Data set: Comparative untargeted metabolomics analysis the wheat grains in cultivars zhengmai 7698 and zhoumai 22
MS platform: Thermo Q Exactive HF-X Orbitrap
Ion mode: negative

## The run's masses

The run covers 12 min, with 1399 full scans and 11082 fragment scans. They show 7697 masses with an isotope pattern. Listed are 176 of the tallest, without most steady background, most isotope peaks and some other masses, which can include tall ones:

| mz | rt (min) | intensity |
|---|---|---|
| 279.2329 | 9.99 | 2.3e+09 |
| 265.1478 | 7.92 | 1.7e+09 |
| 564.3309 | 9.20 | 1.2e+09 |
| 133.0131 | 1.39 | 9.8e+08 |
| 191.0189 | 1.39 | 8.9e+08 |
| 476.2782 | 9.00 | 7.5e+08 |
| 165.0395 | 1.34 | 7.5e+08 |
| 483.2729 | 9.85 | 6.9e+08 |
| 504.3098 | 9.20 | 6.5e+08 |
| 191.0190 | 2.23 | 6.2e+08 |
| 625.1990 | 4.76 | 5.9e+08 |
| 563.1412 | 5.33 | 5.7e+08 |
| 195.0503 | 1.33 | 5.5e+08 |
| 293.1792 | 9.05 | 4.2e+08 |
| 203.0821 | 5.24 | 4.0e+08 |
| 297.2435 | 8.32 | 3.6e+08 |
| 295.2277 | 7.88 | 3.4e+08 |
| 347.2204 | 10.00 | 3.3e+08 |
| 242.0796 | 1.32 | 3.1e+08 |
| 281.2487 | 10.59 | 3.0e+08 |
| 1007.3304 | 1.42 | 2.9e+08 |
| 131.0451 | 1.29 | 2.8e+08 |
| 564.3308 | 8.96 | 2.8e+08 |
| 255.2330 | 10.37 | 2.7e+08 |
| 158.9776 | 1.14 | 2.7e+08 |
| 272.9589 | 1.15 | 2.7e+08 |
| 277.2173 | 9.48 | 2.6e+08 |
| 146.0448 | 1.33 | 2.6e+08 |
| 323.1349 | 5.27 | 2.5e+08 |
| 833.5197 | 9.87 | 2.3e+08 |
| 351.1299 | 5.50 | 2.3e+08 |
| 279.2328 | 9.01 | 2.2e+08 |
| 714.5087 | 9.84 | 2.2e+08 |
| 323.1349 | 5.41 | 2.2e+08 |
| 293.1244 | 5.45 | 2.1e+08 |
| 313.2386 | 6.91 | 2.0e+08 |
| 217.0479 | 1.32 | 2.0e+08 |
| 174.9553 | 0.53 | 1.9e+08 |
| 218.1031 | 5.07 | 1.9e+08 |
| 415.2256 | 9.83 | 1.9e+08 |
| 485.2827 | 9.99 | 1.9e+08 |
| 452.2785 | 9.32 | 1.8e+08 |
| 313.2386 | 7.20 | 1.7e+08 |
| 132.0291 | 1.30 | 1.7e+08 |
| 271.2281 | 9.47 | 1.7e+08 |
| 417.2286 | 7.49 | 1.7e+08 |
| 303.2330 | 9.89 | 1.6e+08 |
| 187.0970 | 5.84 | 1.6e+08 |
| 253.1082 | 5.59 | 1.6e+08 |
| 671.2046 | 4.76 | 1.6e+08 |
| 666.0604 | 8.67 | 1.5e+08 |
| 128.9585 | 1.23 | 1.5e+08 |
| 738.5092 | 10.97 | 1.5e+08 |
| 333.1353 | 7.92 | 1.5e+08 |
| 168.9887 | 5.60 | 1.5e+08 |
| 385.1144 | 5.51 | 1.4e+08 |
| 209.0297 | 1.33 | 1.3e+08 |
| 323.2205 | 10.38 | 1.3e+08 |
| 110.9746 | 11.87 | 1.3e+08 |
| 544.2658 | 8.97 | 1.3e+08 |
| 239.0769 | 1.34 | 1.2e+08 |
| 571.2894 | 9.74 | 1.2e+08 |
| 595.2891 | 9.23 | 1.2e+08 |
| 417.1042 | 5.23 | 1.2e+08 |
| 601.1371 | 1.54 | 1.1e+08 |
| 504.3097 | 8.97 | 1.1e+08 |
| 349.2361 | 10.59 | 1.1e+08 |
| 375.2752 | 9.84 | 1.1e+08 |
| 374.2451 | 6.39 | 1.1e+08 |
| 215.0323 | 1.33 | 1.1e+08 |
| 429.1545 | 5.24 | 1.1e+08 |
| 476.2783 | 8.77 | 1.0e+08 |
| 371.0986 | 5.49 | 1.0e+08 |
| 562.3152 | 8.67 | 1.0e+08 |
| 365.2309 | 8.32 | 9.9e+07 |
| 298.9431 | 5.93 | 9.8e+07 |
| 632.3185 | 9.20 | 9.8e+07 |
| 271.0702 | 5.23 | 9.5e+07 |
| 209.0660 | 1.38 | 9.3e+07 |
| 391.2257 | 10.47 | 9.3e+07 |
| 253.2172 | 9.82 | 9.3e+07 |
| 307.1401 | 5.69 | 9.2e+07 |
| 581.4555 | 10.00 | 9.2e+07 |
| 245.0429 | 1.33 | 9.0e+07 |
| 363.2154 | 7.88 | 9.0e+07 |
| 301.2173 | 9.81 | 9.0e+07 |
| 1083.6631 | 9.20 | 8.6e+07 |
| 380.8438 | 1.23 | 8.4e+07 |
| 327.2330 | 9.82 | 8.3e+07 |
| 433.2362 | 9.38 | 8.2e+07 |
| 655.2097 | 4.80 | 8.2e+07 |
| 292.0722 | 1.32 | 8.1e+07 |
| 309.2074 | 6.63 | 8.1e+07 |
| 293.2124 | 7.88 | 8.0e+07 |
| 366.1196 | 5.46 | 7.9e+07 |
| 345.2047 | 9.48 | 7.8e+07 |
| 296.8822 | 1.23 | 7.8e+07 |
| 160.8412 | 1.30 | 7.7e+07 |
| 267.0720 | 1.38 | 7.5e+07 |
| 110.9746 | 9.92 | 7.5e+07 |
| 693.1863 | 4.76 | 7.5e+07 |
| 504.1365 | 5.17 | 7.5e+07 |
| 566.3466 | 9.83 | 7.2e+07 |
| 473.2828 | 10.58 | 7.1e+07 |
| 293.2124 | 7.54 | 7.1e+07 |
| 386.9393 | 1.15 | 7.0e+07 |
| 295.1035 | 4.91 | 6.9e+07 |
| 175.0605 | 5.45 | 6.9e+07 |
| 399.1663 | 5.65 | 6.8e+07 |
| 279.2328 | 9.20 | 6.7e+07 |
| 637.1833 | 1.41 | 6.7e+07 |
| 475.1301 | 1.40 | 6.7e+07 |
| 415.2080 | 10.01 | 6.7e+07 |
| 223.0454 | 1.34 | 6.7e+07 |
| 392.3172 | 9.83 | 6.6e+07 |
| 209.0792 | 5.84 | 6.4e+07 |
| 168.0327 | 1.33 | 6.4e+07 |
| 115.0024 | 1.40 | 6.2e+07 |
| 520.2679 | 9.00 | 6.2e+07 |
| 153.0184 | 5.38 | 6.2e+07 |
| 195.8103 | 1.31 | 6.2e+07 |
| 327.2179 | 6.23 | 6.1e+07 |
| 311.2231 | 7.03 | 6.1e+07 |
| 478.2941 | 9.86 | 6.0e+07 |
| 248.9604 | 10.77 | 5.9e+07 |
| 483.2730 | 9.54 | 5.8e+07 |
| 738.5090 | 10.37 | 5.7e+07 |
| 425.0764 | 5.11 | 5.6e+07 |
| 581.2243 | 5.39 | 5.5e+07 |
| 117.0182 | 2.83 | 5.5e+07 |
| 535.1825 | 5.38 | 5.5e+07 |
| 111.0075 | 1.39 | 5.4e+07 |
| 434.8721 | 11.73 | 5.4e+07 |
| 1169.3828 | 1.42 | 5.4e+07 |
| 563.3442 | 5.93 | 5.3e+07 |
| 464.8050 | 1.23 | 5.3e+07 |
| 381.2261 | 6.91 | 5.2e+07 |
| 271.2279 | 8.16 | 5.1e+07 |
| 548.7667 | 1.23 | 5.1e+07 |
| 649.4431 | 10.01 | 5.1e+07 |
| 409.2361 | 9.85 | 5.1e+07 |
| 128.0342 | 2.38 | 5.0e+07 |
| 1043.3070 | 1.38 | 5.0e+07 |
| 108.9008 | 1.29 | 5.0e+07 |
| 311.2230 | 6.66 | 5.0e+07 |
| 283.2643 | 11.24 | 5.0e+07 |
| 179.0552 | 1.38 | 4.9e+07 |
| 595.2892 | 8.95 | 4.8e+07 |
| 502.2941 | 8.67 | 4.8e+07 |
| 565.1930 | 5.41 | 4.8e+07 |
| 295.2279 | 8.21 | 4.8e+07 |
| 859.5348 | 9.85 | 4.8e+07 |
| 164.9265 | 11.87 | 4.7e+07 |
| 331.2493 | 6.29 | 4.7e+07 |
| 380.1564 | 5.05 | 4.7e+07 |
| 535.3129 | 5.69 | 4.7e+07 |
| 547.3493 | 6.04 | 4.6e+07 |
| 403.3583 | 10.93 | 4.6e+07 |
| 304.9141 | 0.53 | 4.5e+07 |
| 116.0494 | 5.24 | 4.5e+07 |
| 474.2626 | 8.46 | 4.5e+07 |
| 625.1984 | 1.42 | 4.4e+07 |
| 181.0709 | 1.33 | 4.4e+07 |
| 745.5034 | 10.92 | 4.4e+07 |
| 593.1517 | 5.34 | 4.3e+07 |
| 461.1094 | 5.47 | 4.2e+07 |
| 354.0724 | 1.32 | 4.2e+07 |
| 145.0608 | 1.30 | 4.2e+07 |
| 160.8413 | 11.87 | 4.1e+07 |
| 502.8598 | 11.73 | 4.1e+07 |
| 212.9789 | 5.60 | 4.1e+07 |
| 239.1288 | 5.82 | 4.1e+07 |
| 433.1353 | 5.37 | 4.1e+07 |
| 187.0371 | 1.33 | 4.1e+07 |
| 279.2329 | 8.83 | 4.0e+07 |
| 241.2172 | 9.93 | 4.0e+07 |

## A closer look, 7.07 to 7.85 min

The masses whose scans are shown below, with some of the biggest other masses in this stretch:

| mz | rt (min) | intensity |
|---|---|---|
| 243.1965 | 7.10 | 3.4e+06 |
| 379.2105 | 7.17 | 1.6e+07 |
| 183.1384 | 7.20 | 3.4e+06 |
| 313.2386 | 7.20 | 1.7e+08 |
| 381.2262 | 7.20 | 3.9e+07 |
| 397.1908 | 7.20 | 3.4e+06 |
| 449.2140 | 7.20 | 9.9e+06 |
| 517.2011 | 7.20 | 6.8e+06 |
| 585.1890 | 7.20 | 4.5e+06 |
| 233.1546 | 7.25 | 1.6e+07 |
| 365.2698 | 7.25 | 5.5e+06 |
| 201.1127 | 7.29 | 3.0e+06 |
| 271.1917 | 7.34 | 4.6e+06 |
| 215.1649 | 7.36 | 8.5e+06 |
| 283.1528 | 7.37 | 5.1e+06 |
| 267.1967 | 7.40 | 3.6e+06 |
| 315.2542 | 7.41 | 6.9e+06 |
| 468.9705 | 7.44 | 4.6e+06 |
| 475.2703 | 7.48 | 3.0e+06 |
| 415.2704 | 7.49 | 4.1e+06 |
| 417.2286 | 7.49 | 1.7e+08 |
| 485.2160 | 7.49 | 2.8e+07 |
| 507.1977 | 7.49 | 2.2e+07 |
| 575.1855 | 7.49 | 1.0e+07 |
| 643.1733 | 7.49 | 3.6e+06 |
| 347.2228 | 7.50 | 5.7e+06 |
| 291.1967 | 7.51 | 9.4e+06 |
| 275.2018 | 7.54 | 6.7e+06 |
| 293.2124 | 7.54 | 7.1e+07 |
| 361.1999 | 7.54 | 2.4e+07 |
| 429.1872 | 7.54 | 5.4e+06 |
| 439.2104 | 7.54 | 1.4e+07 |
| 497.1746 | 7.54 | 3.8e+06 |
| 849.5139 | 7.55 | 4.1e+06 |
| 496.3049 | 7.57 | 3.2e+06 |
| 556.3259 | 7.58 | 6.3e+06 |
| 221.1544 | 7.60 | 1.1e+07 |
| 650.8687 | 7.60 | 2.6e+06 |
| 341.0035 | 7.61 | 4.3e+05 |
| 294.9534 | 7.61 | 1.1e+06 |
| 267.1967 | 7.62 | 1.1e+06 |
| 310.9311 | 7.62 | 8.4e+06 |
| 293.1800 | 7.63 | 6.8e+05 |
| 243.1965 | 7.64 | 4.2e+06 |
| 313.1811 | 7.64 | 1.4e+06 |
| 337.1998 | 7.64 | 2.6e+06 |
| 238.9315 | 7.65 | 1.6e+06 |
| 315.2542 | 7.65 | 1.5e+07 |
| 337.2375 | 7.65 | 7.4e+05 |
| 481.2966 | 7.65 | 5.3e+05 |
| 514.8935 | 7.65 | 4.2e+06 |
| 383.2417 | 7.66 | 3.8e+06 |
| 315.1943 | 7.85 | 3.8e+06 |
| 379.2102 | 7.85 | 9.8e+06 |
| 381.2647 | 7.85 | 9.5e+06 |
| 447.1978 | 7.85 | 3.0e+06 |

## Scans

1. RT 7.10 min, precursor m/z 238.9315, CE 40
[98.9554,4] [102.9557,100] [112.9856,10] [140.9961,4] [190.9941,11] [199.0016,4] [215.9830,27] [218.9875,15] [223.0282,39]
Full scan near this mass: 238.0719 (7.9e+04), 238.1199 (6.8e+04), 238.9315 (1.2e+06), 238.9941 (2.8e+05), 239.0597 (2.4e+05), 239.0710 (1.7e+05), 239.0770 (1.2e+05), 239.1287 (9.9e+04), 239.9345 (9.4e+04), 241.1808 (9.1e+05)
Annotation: Reads as salt cluster ion (C3H3O6ClNa3-).

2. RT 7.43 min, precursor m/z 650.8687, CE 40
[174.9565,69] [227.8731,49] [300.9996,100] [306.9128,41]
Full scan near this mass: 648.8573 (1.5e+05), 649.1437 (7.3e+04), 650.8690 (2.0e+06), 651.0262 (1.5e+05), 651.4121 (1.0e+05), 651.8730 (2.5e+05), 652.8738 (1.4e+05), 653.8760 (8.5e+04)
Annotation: Likely inorganic or metal-containing ion.

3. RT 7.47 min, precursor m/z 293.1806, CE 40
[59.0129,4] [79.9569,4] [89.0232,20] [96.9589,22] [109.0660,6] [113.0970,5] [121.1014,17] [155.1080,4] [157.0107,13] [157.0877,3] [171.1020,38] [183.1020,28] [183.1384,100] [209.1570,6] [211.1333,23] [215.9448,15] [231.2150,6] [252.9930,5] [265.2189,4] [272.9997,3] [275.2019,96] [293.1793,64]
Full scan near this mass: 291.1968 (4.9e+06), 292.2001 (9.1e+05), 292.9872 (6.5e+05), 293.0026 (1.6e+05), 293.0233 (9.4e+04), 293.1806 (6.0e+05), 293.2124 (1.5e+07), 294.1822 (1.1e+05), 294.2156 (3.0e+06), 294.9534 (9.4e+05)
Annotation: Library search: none. No confident formula. The spectrum may be mixed.

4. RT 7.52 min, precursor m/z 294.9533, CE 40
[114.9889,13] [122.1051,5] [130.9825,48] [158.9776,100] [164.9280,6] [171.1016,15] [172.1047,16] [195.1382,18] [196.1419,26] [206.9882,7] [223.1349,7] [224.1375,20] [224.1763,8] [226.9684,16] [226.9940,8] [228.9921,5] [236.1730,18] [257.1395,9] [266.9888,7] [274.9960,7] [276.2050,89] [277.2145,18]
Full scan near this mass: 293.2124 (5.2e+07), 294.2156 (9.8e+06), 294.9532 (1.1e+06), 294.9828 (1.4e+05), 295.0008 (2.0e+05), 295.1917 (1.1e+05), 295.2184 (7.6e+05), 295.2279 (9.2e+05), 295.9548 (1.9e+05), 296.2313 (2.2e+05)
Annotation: Likely inorganic or metal-containing ion. A better scan would help confirm this. The spectrum may be mixed.

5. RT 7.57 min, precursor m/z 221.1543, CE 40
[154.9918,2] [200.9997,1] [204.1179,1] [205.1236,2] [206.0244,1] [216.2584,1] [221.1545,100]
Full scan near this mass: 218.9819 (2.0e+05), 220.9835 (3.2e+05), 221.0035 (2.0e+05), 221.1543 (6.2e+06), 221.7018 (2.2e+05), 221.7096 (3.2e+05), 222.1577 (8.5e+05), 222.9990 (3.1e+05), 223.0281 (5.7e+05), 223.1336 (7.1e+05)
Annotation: Best ion formula, uncertain: C14H21O2-. A better scan would help confirm this.

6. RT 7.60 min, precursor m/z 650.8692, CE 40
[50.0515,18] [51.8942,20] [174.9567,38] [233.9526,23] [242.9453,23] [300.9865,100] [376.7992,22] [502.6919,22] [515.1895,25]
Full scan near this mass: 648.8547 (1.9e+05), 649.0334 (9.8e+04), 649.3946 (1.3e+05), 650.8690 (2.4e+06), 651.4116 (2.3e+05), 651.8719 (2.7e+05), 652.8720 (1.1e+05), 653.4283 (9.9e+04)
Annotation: Likely inorganic or metal-containing ion.

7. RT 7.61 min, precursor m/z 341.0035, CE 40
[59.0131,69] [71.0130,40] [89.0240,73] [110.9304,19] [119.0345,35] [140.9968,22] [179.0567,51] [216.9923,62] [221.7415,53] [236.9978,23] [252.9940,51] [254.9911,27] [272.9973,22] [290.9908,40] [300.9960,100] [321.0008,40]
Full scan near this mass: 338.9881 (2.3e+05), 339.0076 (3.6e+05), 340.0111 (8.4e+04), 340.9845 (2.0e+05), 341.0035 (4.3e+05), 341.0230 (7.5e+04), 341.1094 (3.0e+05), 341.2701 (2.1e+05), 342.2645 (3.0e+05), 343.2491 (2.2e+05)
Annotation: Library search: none. No confident formula. The spectrum may be mixed.

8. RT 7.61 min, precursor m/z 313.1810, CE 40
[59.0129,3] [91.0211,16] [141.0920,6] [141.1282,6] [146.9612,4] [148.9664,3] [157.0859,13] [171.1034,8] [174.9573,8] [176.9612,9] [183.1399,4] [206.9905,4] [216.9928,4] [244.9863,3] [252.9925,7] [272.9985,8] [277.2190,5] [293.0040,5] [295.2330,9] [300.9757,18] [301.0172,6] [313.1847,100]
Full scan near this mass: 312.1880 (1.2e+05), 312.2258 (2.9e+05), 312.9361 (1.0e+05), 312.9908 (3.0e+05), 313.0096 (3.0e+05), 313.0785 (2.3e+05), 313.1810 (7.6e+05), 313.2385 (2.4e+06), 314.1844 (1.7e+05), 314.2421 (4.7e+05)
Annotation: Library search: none. No confident formula. The spectrum may be mixed.

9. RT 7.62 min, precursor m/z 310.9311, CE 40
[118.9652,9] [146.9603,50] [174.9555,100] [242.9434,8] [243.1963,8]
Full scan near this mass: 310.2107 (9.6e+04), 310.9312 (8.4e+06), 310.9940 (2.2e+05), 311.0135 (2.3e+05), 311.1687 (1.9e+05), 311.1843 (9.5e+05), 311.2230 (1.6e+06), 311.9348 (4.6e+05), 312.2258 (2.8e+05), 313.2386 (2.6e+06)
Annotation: Likely inorganic or metal-containing ion.

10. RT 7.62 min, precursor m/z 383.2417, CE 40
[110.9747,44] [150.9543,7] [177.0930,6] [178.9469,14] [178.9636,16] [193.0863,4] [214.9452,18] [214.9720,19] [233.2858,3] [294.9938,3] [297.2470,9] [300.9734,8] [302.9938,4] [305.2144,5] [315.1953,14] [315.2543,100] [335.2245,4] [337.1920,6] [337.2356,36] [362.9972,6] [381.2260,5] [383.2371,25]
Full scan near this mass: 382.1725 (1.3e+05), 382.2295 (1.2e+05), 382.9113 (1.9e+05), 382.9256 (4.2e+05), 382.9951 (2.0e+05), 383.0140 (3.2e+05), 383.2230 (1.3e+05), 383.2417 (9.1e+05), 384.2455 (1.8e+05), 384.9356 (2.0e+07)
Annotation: Best ion formula, uncertain: C19H36NaO6-. This ion alone may not settle the call. The spectrum may be mixed.

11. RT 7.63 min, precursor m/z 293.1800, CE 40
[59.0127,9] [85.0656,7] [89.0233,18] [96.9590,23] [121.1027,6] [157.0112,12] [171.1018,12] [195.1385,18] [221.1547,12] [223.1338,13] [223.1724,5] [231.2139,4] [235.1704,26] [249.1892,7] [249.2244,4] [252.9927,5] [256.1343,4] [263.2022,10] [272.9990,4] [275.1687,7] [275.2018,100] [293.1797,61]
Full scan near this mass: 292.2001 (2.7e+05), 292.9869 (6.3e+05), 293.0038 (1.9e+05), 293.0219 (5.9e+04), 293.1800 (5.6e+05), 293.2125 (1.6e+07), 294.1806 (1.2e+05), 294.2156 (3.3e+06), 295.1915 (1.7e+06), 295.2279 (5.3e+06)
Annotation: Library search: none. No confident formula. The spectrum may be mixed.

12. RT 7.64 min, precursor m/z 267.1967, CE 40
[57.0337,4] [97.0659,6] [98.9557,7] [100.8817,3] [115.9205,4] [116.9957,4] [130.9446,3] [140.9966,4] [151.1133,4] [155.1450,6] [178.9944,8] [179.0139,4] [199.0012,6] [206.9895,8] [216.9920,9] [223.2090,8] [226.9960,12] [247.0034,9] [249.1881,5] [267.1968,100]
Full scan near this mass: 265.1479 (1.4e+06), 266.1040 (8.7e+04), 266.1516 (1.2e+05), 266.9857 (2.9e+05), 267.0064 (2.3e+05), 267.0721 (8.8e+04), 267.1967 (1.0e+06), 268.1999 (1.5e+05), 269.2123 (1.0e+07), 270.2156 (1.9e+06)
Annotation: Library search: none. No confident formula.

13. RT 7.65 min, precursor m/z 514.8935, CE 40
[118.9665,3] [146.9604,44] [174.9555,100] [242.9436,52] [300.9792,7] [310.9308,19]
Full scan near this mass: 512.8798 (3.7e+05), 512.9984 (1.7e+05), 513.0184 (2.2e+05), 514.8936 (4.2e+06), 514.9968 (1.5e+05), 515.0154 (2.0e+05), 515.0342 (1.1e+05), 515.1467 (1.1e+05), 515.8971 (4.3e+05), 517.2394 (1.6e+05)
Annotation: Likely inorganic or metal-containing ion. A better scan would help confirm this.

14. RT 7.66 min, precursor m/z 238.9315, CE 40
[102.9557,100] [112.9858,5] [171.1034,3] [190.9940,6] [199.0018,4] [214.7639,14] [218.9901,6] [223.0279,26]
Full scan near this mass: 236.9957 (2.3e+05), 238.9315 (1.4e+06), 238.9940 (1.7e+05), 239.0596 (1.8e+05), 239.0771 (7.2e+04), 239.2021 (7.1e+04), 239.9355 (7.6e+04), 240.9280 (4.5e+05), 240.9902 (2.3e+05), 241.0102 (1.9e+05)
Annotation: Reads as salt cluster ion (C3H3O6ClNa3-).

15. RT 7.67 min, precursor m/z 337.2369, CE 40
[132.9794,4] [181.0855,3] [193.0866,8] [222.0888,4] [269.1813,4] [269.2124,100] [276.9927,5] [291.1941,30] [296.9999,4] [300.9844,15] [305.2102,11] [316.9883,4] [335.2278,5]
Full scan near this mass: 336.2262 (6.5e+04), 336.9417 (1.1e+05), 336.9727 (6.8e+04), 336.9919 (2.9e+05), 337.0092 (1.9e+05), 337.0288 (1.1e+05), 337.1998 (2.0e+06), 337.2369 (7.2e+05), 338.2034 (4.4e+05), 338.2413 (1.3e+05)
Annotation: Best ion formula, uncertain: C18H34NaO4-. This ion alone may not settle the call. The spectrum may be mixed.

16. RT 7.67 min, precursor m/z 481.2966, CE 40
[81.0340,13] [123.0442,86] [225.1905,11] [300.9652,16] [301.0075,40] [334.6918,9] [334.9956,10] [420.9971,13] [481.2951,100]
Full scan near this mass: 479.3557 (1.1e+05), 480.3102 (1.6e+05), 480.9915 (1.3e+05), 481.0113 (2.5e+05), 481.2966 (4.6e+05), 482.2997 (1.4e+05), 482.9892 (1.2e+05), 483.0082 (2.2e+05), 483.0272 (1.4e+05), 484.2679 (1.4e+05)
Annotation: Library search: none. No confident formula.

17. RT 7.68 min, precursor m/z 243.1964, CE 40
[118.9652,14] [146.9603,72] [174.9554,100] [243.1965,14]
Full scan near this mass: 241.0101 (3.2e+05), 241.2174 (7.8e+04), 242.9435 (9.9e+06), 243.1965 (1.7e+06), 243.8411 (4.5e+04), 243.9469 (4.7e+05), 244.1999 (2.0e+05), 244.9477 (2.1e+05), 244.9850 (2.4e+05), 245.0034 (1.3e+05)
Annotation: Likely inorganic or metal-containing ion. The spectrum may be mixed.

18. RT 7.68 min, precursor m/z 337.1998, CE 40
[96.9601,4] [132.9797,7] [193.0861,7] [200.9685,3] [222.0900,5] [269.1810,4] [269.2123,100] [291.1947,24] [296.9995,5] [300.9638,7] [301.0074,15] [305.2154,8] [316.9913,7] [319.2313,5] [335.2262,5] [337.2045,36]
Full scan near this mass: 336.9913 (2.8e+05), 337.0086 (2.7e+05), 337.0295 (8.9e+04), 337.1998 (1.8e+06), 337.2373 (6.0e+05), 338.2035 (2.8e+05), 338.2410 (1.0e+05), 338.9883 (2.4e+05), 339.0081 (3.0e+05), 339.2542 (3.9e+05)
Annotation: Best ion formula, uncertain: C17H30NaO5-. This ion alone may not settle the call.

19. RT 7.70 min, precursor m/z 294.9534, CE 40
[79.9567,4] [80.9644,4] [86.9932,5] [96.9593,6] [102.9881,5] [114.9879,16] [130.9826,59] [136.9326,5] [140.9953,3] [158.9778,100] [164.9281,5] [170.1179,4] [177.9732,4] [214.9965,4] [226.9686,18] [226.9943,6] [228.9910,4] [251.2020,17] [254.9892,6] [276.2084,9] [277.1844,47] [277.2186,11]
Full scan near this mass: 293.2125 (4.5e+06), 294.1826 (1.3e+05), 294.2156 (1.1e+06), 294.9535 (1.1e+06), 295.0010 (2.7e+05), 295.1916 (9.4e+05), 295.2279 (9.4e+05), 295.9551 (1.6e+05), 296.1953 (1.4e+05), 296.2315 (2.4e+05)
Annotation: Likely inorganic or metal-containing ion. The spectrum may be mixed.

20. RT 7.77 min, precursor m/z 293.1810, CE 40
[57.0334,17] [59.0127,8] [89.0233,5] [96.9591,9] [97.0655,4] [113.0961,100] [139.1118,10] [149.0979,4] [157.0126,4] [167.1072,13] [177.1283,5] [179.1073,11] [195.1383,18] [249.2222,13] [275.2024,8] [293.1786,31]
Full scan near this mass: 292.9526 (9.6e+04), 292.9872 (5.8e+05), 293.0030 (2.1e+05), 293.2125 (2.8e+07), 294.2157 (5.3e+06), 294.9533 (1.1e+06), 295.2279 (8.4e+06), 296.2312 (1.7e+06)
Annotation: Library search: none. No confident formula. The spectrum may be mixed.

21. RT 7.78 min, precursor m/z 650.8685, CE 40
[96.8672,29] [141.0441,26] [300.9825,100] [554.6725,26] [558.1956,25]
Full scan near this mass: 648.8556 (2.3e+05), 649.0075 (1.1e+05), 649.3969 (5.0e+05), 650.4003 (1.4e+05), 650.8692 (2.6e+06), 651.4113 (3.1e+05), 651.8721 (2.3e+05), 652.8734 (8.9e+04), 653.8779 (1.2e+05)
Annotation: Likely inorganic or metal-containing ion.

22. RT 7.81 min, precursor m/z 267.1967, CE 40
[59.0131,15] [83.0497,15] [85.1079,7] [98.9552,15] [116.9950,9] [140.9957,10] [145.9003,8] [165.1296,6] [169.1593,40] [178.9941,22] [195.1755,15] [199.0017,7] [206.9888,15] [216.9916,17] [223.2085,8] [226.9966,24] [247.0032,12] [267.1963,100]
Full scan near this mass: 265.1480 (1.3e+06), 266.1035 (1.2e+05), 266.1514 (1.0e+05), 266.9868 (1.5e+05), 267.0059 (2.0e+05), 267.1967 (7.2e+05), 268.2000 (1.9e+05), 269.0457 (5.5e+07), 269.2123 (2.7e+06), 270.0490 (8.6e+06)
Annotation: Likely formula C16H28O3 ([M-H]-, ion C16H27O3-).

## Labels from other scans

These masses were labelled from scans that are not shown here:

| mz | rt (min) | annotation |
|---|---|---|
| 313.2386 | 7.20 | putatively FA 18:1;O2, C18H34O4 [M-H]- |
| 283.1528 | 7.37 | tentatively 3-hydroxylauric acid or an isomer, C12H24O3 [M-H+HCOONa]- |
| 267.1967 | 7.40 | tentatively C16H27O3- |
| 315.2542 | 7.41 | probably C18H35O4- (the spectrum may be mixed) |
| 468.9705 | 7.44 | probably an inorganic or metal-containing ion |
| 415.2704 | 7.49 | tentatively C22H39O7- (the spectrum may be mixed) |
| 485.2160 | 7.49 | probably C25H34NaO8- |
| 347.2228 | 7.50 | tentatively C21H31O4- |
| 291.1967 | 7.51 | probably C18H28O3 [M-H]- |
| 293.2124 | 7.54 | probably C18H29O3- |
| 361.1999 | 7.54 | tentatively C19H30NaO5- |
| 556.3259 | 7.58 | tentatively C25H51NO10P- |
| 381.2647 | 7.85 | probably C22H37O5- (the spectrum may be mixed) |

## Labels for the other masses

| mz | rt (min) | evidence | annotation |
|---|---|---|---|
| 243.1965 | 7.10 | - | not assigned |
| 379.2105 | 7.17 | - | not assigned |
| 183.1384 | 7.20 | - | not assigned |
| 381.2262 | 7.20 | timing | probably [M-H+HCOONa]- of the molecule that gives 313.2386 (putatively FA 18:1;O2) |
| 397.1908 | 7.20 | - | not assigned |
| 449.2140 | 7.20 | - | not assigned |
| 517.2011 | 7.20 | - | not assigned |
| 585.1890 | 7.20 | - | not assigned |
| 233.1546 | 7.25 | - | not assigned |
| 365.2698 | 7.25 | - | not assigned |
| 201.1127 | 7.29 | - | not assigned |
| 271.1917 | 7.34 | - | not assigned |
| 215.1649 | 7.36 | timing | probably [M-H]- of the molecule that gives 283.1528 (tentatively 3-hydroxylauric acid or an isomer) |
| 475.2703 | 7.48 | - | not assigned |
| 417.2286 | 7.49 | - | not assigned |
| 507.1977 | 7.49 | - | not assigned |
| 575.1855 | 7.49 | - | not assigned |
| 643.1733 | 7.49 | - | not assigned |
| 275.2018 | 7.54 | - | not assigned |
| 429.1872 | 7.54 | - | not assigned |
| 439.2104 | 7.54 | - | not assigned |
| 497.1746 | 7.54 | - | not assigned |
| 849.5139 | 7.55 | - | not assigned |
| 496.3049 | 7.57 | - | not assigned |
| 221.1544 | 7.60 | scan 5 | tentatively C14H21O2- |
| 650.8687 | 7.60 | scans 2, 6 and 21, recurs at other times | probably an inorganic or metal-containing ion (perhaps background, or a peak's tail) |
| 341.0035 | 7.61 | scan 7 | not assigned |
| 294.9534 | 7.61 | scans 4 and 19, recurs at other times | probably an inorganic or metal-containing ion (perhaps background, or a peak's tail) |
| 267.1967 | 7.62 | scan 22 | probably C16H28O3 [M-H]- |
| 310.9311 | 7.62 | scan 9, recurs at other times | probably an inorganic or metal-containing ion (perhaps background, or a peak's tail) |
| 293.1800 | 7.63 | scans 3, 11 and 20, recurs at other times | not assigned (perhaps background, or a peak's tail) |
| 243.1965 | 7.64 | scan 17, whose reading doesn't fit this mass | not assigned |
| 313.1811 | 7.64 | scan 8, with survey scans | probably an isotope peak of 311.1842 |
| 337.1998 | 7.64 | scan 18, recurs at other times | tentatively C17H30NaO5- (perhaps background, or a peak's tail) |
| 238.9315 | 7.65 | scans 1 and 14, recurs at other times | probably a salt cluster ion (perhaps background, or a peak's tail) |
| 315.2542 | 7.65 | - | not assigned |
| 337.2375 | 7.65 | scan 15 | tentatively C18H34NaO4- (the spectrum may be mixed) |
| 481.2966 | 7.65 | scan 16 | not assigned |
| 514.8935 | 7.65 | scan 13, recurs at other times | probably an inorganic or metal-containing ion (perhaps background, or a peak's tail) |
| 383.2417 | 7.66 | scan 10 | tentatively C19H36NaO6- (the spectrum may be mixed) |
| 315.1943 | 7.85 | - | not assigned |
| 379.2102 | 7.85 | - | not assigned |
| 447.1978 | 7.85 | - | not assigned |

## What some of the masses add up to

- At 7.20 min, 2 masses probably come from one molecule, putatively FA 18:1;O2 (C18H34O4): 313.2386 [M-H]- and 381.2262 [M-H+HCOONa]-.
- At 7.37 min, 2 masses probably come from one molecule, tentatively 3-hydroxylauric acid or an isomer (C12H24O3): 283.1528 [M-H+HCOONa]- and 215.1649 [M-H]-.